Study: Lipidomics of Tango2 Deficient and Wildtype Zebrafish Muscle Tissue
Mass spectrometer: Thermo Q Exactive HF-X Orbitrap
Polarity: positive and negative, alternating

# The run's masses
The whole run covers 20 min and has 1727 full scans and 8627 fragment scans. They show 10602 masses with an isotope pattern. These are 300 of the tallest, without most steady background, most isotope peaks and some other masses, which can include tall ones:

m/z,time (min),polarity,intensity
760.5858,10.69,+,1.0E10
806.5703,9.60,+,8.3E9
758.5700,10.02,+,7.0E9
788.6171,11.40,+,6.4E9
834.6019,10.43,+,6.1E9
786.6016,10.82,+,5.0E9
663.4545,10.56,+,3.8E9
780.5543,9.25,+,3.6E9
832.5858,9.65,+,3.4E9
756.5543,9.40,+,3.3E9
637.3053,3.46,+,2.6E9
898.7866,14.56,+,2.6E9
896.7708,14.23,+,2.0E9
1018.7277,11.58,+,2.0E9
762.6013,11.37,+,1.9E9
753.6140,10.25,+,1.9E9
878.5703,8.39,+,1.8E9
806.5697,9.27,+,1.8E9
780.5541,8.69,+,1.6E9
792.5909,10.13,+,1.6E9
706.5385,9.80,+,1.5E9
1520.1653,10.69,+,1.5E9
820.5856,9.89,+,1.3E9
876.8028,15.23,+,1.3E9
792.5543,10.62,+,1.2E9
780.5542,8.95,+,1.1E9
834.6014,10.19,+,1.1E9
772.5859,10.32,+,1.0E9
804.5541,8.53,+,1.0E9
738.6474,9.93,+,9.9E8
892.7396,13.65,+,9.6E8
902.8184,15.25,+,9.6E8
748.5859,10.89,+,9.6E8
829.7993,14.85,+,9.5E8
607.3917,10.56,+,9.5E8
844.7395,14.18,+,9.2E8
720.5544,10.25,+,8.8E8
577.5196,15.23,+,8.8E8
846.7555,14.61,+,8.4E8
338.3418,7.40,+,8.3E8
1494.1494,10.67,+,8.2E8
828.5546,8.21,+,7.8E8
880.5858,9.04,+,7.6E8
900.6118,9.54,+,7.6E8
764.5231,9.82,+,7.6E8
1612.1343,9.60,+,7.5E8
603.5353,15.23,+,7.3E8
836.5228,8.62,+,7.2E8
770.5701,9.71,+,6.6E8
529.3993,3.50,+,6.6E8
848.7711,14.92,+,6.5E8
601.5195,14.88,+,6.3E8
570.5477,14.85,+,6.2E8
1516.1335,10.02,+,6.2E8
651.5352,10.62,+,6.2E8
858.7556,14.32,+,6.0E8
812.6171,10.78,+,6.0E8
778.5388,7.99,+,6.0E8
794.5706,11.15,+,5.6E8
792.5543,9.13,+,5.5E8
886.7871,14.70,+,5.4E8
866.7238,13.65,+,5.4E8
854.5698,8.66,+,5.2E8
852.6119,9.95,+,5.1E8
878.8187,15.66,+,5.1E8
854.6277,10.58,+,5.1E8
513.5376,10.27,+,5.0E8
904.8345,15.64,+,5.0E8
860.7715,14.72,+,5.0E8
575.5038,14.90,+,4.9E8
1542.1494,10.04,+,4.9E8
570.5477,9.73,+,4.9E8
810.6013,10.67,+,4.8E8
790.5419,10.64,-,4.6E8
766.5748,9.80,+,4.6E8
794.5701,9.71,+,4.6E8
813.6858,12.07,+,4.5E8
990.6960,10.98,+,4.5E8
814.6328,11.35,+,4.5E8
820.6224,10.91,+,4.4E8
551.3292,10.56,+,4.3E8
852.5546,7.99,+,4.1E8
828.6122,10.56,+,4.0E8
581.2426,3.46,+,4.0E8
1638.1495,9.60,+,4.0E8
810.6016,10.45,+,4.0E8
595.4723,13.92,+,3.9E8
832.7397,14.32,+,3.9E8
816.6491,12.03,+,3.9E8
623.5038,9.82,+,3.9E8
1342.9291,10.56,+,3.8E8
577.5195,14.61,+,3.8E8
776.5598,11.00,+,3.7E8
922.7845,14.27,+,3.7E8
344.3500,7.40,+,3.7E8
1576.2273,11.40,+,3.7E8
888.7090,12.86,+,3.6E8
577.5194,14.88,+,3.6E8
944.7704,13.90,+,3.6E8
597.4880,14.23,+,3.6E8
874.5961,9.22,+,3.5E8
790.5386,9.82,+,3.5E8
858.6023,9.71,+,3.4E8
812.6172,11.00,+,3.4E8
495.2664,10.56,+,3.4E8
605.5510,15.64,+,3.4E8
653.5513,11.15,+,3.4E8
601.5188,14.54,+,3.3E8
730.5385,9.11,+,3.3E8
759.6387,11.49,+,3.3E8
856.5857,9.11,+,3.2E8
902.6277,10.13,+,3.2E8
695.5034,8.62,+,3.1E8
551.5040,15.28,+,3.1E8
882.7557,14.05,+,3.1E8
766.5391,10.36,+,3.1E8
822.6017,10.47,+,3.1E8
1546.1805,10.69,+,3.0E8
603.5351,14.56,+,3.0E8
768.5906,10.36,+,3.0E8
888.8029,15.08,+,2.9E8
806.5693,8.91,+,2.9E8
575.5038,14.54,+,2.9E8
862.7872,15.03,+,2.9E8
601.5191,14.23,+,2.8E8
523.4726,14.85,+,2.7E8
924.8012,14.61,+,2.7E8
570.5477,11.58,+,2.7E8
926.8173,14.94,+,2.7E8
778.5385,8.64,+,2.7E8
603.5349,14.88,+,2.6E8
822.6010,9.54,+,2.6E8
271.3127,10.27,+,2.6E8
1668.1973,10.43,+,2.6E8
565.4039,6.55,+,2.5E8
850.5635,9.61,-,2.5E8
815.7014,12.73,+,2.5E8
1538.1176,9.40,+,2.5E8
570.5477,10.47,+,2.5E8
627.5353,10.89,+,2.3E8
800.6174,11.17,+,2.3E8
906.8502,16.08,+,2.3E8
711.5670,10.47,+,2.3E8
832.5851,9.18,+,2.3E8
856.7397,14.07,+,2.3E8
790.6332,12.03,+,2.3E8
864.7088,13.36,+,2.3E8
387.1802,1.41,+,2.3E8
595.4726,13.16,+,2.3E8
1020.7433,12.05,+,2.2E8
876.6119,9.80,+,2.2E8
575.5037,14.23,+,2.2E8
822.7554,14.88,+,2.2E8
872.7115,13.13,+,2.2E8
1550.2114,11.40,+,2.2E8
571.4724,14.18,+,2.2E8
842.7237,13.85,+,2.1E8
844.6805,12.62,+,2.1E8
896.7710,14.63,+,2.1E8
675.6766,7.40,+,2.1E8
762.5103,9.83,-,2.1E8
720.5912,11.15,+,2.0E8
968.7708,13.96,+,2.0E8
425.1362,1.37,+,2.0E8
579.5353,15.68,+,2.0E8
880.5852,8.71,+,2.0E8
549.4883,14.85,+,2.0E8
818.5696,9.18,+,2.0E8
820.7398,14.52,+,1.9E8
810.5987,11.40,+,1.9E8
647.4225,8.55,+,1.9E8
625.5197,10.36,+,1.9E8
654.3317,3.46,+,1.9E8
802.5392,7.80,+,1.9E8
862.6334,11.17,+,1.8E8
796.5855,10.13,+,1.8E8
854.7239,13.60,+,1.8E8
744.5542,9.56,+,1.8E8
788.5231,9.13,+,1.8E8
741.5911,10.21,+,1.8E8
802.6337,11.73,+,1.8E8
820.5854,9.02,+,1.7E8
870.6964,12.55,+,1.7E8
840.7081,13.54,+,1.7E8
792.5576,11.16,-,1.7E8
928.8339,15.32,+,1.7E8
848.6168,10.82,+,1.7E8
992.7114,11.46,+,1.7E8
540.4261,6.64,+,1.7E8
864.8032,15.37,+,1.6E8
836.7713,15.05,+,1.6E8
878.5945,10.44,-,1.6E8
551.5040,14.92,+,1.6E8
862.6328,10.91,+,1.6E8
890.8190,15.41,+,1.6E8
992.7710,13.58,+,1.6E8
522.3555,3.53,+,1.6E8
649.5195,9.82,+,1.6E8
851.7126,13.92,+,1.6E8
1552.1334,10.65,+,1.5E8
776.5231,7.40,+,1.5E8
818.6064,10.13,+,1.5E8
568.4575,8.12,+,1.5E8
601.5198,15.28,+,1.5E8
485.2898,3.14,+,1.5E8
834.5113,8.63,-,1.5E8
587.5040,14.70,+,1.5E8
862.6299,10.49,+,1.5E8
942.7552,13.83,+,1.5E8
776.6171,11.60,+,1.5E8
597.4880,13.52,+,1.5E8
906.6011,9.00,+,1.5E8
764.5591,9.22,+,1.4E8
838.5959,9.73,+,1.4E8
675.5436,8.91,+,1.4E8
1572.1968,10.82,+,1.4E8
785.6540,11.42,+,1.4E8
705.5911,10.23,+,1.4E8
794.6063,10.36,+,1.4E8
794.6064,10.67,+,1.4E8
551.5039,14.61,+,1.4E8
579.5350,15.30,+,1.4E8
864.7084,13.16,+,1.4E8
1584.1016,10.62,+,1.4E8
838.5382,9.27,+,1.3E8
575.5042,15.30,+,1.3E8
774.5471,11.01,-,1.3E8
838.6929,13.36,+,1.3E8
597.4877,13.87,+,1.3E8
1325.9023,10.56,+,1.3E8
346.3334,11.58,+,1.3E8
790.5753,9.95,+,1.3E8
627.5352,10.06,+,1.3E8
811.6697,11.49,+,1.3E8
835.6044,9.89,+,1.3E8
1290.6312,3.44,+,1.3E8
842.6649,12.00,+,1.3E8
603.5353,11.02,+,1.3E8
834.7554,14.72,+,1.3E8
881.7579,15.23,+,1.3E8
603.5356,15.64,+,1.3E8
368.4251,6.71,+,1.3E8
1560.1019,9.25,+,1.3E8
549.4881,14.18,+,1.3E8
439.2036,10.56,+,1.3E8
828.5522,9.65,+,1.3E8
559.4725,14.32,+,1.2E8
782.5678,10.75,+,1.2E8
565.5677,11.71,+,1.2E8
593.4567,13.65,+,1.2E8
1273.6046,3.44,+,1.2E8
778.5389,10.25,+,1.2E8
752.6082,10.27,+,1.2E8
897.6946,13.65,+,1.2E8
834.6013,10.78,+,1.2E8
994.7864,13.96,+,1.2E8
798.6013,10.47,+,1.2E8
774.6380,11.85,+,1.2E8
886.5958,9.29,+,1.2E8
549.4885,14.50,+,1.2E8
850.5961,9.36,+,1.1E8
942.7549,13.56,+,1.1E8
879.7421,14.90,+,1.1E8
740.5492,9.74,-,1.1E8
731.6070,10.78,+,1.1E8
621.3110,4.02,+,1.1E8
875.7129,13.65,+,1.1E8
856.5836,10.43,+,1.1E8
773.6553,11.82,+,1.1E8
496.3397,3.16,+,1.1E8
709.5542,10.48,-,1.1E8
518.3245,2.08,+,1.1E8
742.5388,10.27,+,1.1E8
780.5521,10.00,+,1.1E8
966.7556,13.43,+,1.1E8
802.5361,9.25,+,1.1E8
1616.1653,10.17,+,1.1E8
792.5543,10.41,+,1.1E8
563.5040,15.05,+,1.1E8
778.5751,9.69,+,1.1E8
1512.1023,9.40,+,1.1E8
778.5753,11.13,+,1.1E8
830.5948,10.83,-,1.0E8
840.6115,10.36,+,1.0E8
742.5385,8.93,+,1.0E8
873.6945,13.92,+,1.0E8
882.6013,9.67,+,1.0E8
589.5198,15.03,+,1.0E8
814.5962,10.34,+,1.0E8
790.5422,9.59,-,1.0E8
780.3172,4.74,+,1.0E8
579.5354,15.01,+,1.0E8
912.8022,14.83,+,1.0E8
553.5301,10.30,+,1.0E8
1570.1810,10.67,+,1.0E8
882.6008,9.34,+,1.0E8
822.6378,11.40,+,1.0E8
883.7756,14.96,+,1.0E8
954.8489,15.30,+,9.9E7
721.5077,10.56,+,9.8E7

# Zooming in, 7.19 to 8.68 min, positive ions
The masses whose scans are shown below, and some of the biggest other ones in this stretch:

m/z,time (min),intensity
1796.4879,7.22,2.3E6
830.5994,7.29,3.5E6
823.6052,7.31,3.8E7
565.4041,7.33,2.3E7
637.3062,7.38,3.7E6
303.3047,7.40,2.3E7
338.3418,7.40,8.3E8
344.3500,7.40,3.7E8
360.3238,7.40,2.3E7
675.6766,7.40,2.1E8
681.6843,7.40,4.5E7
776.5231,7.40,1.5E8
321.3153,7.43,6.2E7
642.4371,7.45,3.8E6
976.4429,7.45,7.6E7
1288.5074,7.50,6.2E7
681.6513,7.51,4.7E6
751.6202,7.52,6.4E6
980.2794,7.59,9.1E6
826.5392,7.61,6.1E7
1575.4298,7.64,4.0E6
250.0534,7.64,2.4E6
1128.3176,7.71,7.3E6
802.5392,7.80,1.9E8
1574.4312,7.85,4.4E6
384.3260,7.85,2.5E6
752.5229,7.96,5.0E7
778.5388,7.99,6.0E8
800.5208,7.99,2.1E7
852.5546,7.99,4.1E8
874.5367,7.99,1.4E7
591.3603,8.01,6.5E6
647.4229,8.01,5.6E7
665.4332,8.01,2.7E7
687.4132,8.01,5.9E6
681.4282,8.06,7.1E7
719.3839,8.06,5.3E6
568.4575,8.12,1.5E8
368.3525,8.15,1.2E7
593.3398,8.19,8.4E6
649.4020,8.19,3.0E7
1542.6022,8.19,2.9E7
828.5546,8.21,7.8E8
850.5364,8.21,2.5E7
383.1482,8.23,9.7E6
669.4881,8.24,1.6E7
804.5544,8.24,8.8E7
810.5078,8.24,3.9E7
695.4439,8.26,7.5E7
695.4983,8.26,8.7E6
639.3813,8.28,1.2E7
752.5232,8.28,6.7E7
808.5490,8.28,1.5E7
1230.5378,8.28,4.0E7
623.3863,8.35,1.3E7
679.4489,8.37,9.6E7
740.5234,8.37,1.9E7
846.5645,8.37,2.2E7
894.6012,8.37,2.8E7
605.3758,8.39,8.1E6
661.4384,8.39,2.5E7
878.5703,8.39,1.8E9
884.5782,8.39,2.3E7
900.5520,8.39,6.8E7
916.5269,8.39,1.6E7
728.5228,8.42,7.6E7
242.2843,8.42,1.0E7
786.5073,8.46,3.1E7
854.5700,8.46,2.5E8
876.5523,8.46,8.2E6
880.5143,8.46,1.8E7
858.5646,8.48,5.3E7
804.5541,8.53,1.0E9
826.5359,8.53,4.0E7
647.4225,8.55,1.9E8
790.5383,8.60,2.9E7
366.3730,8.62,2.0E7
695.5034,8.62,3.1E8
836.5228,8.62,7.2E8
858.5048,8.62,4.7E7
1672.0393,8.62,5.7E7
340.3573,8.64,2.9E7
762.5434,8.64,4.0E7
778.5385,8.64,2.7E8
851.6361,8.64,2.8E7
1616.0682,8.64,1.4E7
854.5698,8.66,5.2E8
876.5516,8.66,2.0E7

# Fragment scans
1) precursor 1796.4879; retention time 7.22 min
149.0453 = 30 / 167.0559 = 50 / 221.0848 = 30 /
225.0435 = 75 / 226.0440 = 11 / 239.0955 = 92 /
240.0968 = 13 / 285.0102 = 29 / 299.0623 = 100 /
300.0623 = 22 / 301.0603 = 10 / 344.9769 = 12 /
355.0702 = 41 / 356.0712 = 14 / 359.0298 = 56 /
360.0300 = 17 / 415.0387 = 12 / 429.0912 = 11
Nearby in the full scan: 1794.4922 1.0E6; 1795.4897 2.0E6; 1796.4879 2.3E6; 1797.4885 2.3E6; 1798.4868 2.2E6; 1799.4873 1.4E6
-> Reads as siloxane background ion. (p = 0.95)

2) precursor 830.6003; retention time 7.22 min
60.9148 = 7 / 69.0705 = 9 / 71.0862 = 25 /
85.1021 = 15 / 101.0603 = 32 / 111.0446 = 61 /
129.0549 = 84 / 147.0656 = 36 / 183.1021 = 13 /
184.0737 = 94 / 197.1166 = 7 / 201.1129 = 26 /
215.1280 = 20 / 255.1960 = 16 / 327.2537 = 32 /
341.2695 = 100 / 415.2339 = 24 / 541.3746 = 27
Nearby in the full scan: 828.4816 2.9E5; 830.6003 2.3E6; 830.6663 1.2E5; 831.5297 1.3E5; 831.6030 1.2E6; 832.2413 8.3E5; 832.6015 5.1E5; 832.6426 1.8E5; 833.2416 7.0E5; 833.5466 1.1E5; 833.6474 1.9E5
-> Low-mass fragments fit 111.0446 C6H7O2+, 101.0603 C5H9O2+, 85.1021 C6H13+, 71.0862 C5H11+, 69.0705 C5H9+.

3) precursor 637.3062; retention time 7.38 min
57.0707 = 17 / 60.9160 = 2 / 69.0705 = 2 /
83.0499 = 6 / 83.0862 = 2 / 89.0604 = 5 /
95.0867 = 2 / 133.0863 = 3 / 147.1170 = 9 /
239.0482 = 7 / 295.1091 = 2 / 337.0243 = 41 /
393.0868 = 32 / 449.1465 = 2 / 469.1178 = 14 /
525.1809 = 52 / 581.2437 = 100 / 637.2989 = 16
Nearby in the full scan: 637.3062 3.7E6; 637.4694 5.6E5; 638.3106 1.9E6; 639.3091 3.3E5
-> Tentatively CC(C)(C)c1ccc(OP2(=O)OCC3(CO2)COP(=O)(Oc2ccc(C(C)(C)C)cc2C(C)(C)C)OC3)c(C(C)(C)C)c1 or a related isomer (C33H50O8P2, [M+H]+). (p = 0.50). Class: Organic phosphoric acids and derivatives.
Peaks: 57.0707 = C4H9+; 83.0499 = C5H7O+; 147.1170 = C11H15+; 239.0482 = C11H12O4P+; 337.0243 = C11H15O8P2+; 393.0868 = C15H23O8P2+; 469.1178 = C21H27O8P2+; 525.1809 = C25H35O8P2+; 581.2437 = C29H43O8P2+ (C4H8 lost)
Structure candidates for C33H50O8P2 [M+H]+, most likely first: CC(C)(C)c1ccc(OP2(=O)OCC3(CO2)COP(=O)(Oc2ccc(C(C)(C)C)cc2C(C)(C)C)OC3)c(C(C)(C)C)c1 (0.38); other (0.62)

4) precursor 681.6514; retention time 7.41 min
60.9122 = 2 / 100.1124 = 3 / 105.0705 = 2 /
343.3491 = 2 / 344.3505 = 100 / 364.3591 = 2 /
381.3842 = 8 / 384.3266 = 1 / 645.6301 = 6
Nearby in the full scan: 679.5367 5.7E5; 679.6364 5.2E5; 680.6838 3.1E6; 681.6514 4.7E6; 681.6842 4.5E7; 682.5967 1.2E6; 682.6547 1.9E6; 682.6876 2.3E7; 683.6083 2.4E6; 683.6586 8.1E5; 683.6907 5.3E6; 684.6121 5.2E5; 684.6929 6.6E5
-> Best ion formula, uncertain: C42H85N2O4+. A better scan would help confirm this. The spectrum may be mixed.

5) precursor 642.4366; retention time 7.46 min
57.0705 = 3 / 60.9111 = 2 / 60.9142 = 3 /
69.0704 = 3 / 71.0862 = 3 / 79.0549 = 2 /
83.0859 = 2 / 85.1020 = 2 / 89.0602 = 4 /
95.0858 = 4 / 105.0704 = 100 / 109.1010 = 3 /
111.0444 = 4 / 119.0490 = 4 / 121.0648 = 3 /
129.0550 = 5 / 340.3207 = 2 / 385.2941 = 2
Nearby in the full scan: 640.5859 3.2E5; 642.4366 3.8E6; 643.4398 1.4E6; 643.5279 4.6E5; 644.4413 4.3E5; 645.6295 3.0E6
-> Formula candidates: C38H60NO7+, score 0.77. The first would be C38H59NO7 as [M+H]+. Assuming C38H60NO7+: assigned ions: 129.0550 C6H9O3+, 105.0704 C8H9+, 95.0858 C7H11+.

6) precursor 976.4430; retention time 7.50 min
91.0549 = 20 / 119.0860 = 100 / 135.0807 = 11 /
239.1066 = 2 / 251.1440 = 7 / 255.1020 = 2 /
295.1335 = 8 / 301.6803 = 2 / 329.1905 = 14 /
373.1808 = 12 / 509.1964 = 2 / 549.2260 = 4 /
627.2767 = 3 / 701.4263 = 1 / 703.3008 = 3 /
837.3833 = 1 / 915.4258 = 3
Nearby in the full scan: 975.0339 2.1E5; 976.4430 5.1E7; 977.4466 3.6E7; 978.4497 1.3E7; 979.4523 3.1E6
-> Low-mass fragments fit 119.0860 C9H11+, 91.0549 C7H7+.

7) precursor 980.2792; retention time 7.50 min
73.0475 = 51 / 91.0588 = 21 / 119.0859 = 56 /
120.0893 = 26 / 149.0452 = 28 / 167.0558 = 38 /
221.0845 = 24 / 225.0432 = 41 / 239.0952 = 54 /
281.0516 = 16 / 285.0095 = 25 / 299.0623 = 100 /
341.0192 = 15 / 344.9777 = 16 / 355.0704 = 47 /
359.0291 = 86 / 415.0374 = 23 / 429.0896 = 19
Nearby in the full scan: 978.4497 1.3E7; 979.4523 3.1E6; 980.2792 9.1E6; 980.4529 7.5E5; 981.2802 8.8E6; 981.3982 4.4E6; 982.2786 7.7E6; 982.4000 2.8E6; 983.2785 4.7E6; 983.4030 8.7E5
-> Low-mass fragments fit 119.0859 C9H11+.

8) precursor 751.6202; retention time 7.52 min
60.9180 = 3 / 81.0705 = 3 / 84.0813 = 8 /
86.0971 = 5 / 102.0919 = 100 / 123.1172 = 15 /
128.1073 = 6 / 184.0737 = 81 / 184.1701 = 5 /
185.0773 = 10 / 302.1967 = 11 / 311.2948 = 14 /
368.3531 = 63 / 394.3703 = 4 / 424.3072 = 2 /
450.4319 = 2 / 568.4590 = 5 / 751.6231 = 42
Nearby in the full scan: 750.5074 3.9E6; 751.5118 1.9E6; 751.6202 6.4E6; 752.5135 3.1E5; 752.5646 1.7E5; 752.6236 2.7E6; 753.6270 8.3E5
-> Low-mass fragments fit 123.1172 C9H15+, 102.0919 C5H12NO+, 86.0971 C5H12N+, 84.0813 C5H10N+.

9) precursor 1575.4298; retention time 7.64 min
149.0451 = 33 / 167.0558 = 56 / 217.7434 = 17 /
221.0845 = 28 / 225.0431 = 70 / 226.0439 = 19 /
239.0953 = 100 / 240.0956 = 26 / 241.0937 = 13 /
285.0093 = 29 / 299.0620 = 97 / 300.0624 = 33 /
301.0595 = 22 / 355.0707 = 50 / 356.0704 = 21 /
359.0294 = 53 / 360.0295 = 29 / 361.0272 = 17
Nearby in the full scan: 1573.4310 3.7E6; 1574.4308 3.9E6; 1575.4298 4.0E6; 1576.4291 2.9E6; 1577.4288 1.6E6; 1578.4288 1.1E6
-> Reads as siloxane background ion. (p = 0.95)

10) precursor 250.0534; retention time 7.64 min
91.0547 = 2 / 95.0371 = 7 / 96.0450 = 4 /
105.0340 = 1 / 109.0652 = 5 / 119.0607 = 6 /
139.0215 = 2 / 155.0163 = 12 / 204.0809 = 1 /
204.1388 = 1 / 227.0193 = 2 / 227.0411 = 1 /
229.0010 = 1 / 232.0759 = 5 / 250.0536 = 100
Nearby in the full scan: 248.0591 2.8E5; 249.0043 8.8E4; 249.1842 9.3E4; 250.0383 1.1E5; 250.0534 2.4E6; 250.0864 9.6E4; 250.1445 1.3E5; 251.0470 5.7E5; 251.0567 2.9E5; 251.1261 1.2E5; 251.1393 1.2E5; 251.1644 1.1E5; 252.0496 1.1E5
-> Low-mass fragments fit 109.0652 C7H9O+, 96.0450 C5H6NO+, 91.0547 C7H7+.

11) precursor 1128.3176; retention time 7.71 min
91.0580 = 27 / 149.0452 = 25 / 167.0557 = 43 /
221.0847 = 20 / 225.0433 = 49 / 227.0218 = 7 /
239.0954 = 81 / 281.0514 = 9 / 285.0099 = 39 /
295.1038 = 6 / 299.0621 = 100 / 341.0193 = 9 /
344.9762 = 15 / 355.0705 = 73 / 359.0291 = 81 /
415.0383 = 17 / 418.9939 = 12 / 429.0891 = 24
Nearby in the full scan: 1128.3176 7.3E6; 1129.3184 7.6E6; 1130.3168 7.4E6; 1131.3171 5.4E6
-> Reads as siloxane background ion. (p = 0.95)

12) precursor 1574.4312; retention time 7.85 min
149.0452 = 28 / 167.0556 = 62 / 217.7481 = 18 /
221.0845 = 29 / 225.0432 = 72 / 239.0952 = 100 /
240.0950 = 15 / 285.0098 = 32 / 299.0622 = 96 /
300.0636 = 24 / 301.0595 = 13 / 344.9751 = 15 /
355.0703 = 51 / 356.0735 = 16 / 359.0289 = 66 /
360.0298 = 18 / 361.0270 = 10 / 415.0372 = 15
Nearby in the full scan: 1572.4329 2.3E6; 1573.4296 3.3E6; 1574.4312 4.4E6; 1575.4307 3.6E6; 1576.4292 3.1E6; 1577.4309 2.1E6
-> Reads as siloxane background ion. (p = 0.95)

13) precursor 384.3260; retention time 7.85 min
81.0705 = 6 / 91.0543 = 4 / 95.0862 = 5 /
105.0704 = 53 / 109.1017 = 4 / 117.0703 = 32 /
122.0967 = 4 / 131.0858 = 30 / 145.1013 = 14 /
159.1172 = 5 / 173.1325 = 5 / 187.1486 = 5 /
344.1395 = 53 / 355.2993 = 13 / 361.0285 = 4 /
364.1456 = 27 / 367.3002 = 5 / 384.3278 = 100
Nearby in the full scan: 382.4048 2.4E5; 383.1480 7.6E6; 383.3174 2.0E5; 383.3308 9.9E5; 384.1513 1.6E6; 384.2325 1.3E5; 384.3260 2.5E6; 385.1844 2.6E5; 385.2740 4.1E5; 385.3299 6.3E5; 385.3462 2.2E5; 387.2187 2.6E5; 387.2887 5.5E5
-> Best ion formula, uncertain: C26H42NO+. (p = 0.76).
Peaks: 81.0705 = C6H9+; 91.0543 = C7H7+; 95.0862 = C7H11+; 105.0704 = C8H9+; 109.1017 = C8H13+; 117.0703 = C9H9+; 122.0967 = C8H12N+; 131.0858 = C10H11+; 145.1013 = C11H13+; 159.1172 = C12H15+; 173.1325 = C13H17+; 187.1486 = C14H19+; 355.2993 = C25H39O+ (CH3N lost); 367.3002 = C26H39O+ (NH3 lost); 384.3278 = C26H42NO+ (precursor)

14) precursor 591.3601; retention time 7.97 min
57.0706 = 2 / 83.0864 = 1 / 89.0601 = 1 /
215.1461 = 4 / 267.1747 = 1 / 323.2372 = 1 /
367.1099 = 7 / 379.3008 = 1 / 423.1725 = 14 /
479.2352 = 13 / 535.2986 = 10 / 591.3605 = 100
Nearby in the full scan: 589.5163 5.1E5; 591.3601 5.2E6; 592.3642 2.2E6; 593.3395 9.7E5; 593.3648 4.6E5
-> Neutral losses: C4H8 to 535.2986. Low-mass fragments fit 57.0706 C4H9+.

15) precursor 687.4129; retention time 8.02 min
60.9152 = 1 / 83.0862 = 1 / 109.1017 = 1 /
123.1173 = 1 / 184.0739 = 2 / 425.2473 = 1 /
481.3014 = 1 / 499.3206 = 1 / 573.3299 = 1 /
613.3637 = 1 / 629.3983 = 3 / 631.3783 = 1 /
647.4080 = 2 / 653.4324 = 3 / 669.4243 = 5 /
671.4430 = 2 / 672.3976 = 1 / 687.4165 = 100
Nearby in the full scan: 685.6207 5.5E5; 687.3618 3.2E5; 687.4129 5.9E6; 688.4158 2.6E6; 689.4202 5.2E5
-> Low-mass fragments fit 123.1173 C9H15+, 109.1017 C8H13+, 83.0862 C6H11+.

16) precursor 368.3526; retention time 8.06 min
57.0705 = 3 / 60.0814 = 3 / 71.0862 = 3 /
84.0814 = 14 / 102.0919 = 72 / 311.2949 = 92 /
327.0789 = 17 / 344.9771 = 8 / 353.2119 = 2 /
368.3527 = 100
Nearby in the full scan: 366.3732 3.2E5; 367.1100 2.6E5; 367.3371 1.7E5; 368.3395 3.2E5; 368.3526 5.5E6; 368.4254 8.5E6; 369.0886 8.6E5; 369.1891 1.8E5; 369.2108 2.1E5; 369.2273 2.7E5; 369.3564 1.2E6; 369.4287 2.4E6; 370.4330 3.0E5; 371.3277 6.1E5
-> Best ion formula, uncertain: C23H46NO2+. (p = 0.80) The spectrum may be mixed.
Peaks: 84.0814 = C5H10N+; 102.0919 = C5H12NO+; 311.2949 = C20H39O2+ (C3H7N lost); 368.3527 = C23H46NO2+ (precursor)

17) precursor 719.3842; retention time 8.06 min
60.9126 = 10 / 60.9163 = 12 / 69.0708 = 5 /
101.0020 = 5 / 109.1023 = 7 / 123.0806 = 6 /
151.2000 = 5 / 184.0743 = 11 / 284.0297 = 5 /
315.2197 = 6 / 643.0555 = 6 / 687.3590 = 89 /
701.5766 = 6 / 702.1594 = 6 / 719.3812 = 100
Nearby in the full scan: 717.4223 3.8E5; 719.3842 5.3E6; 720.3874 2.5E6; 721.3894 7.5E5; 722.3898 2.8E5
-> Neutral losses: CH4O to 687.3590. Low-mass fragments fit 109.1023 C8H13+, 69.0708 C5H9+.

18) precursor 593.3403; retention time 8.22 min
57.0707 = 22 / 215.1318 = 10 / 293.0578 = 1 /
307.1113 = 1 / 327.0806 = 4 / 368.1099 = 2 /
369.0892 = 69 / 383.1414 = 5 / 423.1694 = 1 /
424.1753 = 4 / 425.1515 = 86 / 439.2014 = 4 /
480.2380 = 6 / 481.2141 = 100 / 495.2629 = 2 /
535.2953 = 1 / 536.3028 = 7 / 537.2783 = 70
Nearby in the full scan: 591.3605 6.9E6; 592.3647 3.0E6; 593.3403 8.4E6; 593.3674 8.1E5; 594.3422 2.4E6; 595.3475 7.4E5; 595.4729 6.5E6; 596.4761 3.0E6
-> Neutral losses: C4H8 to 537.2783. Low-mass fragments fit 57.0707 C4H9+.

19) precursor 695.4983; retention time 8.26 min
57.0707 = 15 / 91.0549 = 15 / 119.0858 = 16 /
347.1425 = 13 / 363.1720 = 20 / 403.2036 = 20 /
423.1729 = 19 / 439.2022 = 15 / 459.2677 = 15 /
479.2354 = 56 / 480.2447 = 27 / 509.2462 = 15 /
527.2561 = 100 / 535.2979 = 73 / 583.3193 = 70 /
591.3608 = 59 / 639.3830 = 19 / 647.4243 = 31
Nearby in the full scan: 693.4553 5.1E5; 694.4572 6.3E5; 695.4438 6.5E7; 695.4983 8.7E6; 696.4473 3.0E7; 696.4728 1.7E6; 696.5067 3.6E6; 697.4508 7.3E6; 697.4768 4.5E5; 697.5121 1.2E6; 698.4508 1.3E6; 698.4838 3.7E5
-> Low-mass fragments fit 119.0858 C9H11+, 91.0549 C7H7+, 57.0707 C4H9+. The spectrum may be mixed.

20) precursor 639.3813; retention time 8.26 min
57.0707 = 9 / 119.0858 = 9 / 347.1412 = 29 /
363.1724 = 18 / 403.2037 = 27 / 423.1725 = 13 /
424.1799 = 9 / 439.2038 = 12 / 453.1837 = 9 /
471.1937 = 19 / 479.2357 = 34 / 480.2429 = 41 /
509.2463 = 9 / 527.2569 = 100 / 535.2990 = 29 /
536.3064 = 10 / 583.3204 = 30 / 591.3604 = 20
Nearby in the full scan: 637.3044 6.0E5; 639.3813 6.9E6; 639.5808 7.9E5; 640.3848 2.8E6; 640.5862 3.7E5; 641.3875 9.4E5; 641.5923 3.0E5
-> Neutral losses: C4H8 to 583.3204. Low-mass fragments fit 119.0858 C9H11+, 57.0707 C4H9+. Formula candidates: C38H56O6P+, score 0.43.

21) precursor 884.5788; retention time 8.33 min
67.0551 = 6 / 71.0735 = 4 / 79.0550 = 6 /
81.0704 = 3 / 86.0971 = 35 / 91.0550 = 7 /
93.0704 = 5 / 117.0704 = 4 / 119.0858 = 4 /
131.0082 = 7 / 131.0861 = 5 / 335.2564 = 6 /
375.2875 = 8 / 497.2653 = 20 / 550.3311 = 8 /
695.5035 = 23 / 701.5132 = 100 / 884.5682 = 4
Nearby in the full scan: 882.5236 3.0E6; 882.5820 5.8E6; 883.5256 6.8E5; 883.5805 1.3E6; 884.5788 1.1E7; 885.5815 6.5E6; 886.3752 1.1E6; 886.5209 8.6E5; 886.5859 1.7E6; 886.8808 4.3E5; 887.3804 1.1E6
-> Low-mass fragments fit 93.0704 C7H9+, 91.0550 C7H7+, 86.0971 C5H12N+, 79.0550 C6H7+, 67.0551 C5H7+.

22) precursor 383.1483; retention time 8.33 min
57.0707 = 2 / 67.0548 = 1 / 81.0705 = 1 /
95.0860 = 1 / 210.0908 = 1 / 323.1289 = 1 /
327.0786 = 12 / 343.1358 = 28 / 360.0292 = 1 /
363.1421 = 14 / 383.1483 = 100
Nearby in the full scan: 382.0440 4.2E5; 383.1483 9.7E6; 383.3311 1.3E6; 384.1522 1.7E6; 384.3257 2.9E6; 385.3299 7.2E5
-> Neutral losses: HF to 363.1421. Low-mass fragments fit 57.0707 C4H9+.

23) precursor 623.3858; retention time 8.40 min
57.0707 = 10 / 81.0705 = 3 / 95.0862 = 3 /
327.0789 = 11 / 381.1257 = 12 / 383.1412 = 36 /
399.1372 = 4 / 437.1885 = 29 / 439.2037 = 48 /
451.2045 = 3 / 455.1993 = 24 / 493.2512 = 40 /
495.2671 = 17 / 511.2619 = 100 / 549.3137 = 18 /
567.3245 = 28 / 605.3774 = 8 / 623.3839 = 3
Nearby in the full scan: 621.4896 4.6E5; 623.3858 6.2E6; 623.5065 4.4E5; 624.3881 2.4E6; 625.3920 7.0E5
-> Neutral losses: C4H8 to 567.3245. Low-mass fragments fit 57.0707 C4H9+. Formula candidates: C40H51N2O4+, score 0.33.

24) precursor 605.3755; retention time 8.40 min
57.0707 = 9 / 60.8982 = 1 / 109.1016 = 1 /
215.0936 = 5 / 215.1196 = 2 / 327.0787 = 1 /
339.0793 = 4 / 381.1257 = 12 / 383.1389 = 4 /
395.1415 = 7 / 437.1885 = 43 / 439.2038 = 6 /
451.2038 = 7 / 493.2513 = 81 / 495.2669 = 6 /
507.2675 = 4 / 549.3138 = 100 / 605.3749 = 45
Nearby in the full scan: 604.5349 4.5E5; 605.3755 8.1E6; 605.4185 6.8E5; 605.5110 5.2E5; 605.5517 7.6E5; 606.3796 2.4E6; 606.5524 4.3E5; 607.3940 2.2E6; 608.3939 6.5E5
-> Neutral losses: C4H8 to 549.3138. Low-mass fragments fit 57.0707 C4H9+. Formula candidates: C40H49N2O3+, score 0.10.

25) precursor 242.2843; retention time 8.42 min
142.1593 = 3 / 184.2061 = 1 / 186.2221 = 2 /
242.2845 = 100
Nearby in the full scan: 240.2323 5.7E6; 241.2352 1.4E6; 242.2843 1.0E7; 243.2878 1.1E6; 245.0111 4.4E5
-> [M]+ of C16H36N; best candidate, uncertain: Tetrabutylammonium, CCCC[N+](CCCC)(CCCC)CCCC. (p = 0.54). Class: Organonitrogen compounds.
Peaks: 142.1593 = C9H20N+; 184.2061 = C12H26N+ (C4H10 lost); 186.2221 = C12H28N+ (C4H8 lost); 242.2845 = C16H36N+ (precursor)
Structure candidates for C16H36N [M]+, most likely first: Tetrabutylammonium, CCCC[N+](CCCC)(CCCC)CCCC (0.54); other (0.46)

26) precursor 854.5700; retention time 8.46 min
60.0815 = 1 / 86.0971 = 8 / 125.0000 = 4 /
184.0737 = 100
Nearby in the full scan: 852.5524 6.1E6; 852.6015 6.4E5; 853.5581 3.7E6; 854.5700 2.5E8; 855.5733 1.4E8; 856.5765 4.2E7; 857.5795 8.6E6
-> [M+H]+ of PC 42:10, C50H80NO8P. (p = 0.99).
Peaks: 86.0971 = C5H12N+; 184.0737 = C5H15NO4P+

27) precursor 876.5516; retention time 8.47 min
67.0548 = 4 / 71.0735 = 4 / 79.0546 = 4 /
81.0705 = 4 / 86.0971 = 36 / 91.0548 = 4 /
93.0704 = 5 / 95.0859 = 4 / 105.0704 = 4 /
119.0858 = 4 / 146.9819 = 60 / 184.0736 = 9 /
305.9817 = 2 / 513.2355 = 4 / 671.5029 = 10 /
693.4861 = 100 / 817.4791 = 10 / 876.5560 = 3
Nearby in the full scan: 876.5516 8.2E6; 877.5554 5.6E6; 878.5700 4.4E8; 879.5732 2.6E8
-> Appears at about the same time as scan 26, and together they fit one molecule, C50H80NO8P, as [M+H]+ there and [M+Na]+ here. Likely the lipid PC 42:10 (C50H80NO8P, [M+Na]+). (p = 0.79).
Peaks: 86.0971 = C5H12N+; 91.0548 = C7H7+; 93.0704 = C7H9+; 119.0858 = C9H11+; 146.9819 = C2H5NaO4P+; 817.4791 = C47H71NaO8P+ (C3H9N lost); 876.5560 = C50H80NNaO8P+ (precursor)

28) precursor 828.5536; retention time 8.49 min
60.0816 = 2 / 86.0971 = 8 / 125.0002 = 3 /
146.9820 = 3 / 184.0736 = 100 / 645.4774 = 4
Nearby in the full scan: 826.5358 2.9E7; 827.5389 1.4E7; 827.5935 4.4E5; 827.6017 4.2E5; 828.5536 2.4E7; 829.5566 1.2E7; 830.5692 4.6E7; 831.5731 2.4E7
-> Likely the lipid PC 40:9 (C48H78NO8P, [M+H]+). (p = 0.88).
Peaks: 86.0971 = C5H12N+; 184.0736 = C5H15NO4P+

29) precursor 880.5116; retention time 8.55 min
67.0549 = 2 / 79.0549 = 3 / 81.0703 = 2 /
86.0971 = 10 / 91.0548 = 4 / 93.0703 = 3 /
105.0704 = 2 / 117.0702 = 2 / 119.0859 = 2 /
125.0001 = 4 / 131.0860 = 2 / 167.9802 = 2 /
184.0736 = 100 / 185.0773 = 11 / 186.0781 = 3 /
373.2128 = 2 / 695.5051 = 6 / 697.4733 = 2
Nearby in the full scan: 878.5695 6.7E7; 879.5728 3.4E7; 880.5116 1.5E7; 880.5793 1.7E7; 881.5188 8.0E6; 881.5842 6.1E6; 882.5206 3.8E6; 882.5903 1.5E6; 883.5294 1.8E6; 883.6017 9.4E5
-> Best ion formula, uncertain: C48H76NNaO10P+. This ion alone may not settle the call. (p = 0.78) The spectrum may be mixed.
Peaks: 86.0971 = C5H12N+

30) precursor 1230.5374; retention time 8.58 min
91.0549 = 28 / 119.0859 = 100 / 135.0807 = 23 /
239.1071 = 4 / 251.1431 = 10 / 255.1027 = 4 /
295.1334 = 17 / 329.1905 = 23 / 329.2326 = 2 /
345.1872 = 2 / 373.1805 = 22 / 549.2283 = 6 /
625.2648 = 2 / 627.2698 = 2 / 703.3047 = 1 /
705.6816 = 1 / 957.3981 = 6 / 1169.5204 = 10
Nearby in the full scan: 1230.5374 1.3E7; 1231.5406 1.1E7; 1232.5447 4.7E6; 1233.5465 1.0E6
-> Best ion formula, uncertain: C79H76NO12+. (p = 0.60).
Peaks: 91.0549 = C7H7+; 119.0859 = C9H11+; 135.0807 = C9H11O+; 251.1431 = C18H19O+; 295.1334 = C19H19O3+; 329.1905 = C24H25O+; 373.1805 = C25H25O3+; 1169.5204 = C78H73O10+ (CH3NO2 lost)
Structure candidates for C79H72O12 [M+NH4]+, most likely first: CC(C)(c1ccccc1)c1ccc(OC(=O)Oc2ccc(C(C)(C)c3ccc(OC(=O)Oc4ccc(C(C)(C)c5ccc(OC(=O)Oc6ccc(C(C)(C)c7ccc(OC(=O)Oc8ccc(C(C)(C)c9ccccc9)cc8)cc7)cc6)cc5)cc4)cc3)cc2)cc1 (in silico) (0.13); other (0.87)

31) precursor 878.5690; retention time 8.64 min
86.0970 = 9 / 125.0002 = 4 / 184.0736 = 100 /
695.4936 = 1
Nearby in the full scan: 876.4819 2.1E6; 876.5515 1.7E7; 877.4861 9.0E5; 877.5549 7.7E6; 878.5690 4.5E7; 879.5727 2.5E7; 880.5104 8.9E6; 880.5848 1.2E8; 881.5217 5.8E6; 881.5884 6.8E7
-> Likely the lipid PC 44:12 (C52H80NO8P, [M+H]+). (p = 0.86).
Peaks: 86.0970 = C5H12N+; 184.0736 = C5H15NO4P+

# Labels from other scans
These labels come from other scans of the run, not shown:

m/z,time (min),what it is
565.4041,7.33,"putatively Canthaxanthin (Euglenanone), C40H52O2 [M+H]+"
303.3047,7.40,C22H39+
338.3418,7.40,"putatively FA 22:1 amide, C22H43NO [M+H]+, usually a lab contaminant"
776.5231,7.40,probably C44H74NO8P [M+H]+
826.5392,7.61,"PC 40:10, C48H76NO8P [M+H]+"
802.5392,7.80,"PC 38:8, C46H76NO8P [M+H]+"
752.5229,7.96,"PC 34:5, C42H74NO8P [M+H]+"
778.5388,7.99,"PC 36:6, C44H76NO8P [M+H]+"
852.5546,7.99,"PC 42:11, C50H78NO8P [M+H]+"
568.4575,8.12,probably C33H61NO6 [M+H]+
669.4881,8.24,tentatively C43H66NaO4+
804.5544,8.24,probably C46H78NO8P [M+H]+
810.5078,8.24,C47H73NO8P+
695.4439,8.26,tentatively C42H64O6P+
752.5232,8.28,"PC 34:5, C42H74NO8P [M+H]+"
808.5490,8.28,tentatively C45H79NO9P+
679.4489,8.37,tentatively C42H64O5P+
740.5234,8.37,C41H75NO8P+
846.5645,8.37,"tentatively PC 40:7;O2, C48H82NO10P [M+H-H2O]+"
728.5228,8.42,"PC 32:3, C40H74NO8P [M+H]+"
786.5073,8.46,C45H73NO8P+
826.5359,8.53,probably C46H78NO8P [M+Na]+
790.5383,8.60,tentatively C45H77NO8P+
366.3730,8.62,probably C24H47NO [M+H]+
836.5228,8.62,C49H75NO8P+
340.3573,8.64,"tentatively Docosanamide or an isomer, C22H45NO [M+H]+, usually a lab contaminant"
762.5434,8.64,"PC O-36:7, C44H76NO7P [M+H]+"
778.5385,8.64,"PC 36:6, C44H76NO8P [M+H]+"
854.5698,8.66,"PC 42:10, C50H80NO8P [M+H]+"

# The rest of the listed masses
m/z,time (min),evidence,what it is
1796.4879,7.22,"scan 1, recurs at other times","probably a siloxane background ion (perhaps background, or a peak's tail)"
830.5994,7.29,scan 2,no label
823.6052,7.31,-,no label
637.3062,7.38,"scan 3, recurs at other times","tentatively CC(C)(C)c1ccc(OP2(=O)OCC3(CO2)COP(=O)(Oc2ccc(C(C)(C)C)cc2C(C)(C)C)OC3)c(C(C)(C)C)c1 or an isomer, C33H50O8P2 [M+H]+, usually a lab contaminant (perhaps background, or a peak's tail)"
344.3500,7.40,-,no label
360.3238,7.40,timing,"probably [M+Na]+ of the molecule that gives 338.3418 (putatively FA 22:1 amide), usually a lab contaminant"
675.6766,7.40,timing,"probably [2M+H]+ of the molecule that gives 338.3418 (putatively FA 22:1 amide), usually a lab contaminant"
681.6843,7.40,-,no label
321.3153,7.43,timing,"probably [M+H-NH3]+ of the molecule that gives 338.3418 (putatively FA 22:1 amide), usually a lab contaminant"
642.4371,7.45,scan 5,no label
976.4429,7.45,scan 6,no label
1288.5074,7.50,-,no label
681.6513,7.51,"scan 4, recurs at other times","tentatively C42H85N2O4+ (the spectrum may be mixed) (perhaps background, or a peak's tail)"
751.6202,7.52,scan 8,no label
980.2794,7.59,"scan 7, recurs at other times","no label (perhaps background, or a peak's tail)"
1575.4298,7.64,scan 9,probably a siloxane background ion
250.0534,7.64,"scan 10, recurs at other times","no label (perhaps background, or a peak's tail)"
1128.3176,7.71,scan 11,probably a siloxane background ion
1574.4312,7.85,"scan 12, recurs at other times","probably a siloxane background ion (perhaps background, or a peak's tail)"
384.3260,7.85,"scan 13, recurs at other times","tentatively C26H42NO+ (perhaps background, or a peak's tail)"
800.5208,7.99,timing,probably [M+Na]+ of the molecule that gives 778.5388 (PC 36:6)
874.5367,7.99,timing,probably [M+Na]+ of the molecule that gives 852.5546 (PC 42:11)
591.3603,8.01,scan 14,no label
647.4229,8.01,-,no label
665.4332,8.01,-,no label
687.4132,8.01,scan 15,no label
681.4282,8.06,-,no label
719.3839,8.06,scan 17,no label
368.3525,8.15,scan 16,tentatively C23H46NO2+ (the spectrum may be mixed)
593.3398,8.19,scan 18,no label
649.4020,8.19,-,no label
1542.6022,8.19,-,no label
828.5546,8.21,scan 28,"likely PC 40:9, C48H78NO8P [M+H]+"
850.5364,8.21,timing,probably [M+Na]+ of the molecule that gives 828.5546 (likely PC 40:9)
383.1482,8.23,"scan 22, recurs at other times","no label (perhaps background, or a peak's tail)"
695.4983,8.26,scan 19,no label
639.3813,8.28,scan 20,no label
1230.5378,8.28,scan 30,tentatively C79H76NO12+
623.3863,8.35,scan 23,no label
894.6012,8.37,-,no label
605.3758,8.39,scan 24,no label
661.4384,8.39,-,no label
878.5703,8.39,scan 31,"likely PC 44:12, C52H80NO8P [M+H]+"
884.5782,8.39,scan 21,no label
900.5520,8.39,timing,probably [M+Na]+ of the molecule that gives 878.5703 (likely PC 44:12)
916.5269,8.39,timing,probably [M+K]+ of the molecule that gives 878.5703 (likely PC 44:12)
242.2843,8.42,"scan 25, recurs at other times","tentatively Tetrabutylammonium, C16H36N [M]+, usually a lab contaminant (perhaps background, or a peak's tail)"
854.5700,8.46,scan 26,"PC 42:10, C50H80NO8P [M+H]+"
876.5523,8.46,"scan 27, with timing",probably [M+Na]+ of the molecule that gives 854.5700 (PC 42:10)
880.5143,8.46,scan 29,tentatively C48H76NNaO10P+ (the spectrum may be mixed)
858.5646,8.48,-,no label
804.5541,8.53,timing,probably [M+H]+ of the molecule that gives 826.5359 (C46H78NO8P)
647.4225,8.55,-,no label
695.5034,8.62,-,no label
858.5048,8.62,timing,probably [M+Na]+ of the molecule that gives 836.5228 (C49H74NO8P)
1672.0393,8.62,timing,probably [2M+H]+ of the molecule that gives 836.5228 (C49H74NO8P)
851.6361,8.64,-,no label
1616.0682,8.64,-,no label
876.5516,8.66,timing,probably [M+Na]+ of the molecule that gives 854.5698 (PC 42:10)

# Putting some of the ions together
- At 7.40 min, 4 masses probably come from one molecule, putatively FA 22:1 amide (C22H43NO), usually a lab contaminant: 338.3418 [M+H]+, 360.3238 [M+Na]+, 675.6766 [2M+H]+ and 321.3153 [M+H-NH3]+.
- At 7.99 min, 2 masses probably come from one molecule, PC 36:6 (C44H76NO8P): 778.5388 [M+H]+ and 800.5208 [M+Na]+.
- At 7.99 min, 2 masses probably come from one molecule, PC 42:11 (C50H78NO8P): 852.5546 [M+H]+ and 874.5367 [M+Na]+.
- At 8.21 min, 2 masses probably come from one molecule, likely PC 40:9 (C48H78NO8P): 828.5546 [M+H]+ and 850.5364 [M+Na]+.
- At 8.39 min, 3 masses probably come from one molecule, likely PC 44:12 (C52H80NO8P): 878.5703 [M+H]+, 900.5520 [M+Na]+ and 916.5269 [M+K]+.
- At 8.46 min, 2 masses probably come from one molecule, PC 42:10 (C50H80NO8P): 854.5700 [M+H]+ and 876.5523 [M+Na]+.
- At 8.53 min, 2 masses probably come from one molecule, C46H78NO8P: 826.5359 [M+Na]+ and 804.5541 [M+H]+.
- At 8.62 min, 3 masses probably come from one molecule, C49H74NO8P: 836.5228 [M+H]+, 858.5048 [M+Na]+ and 1672.0393 [2M+H]+.
- At 8.66 min, 2 masses probably come from one molecule, PC 42:10 (C50H80NO8P): 854.5698 [M+H]+ and 876.5516 [M+Na]+.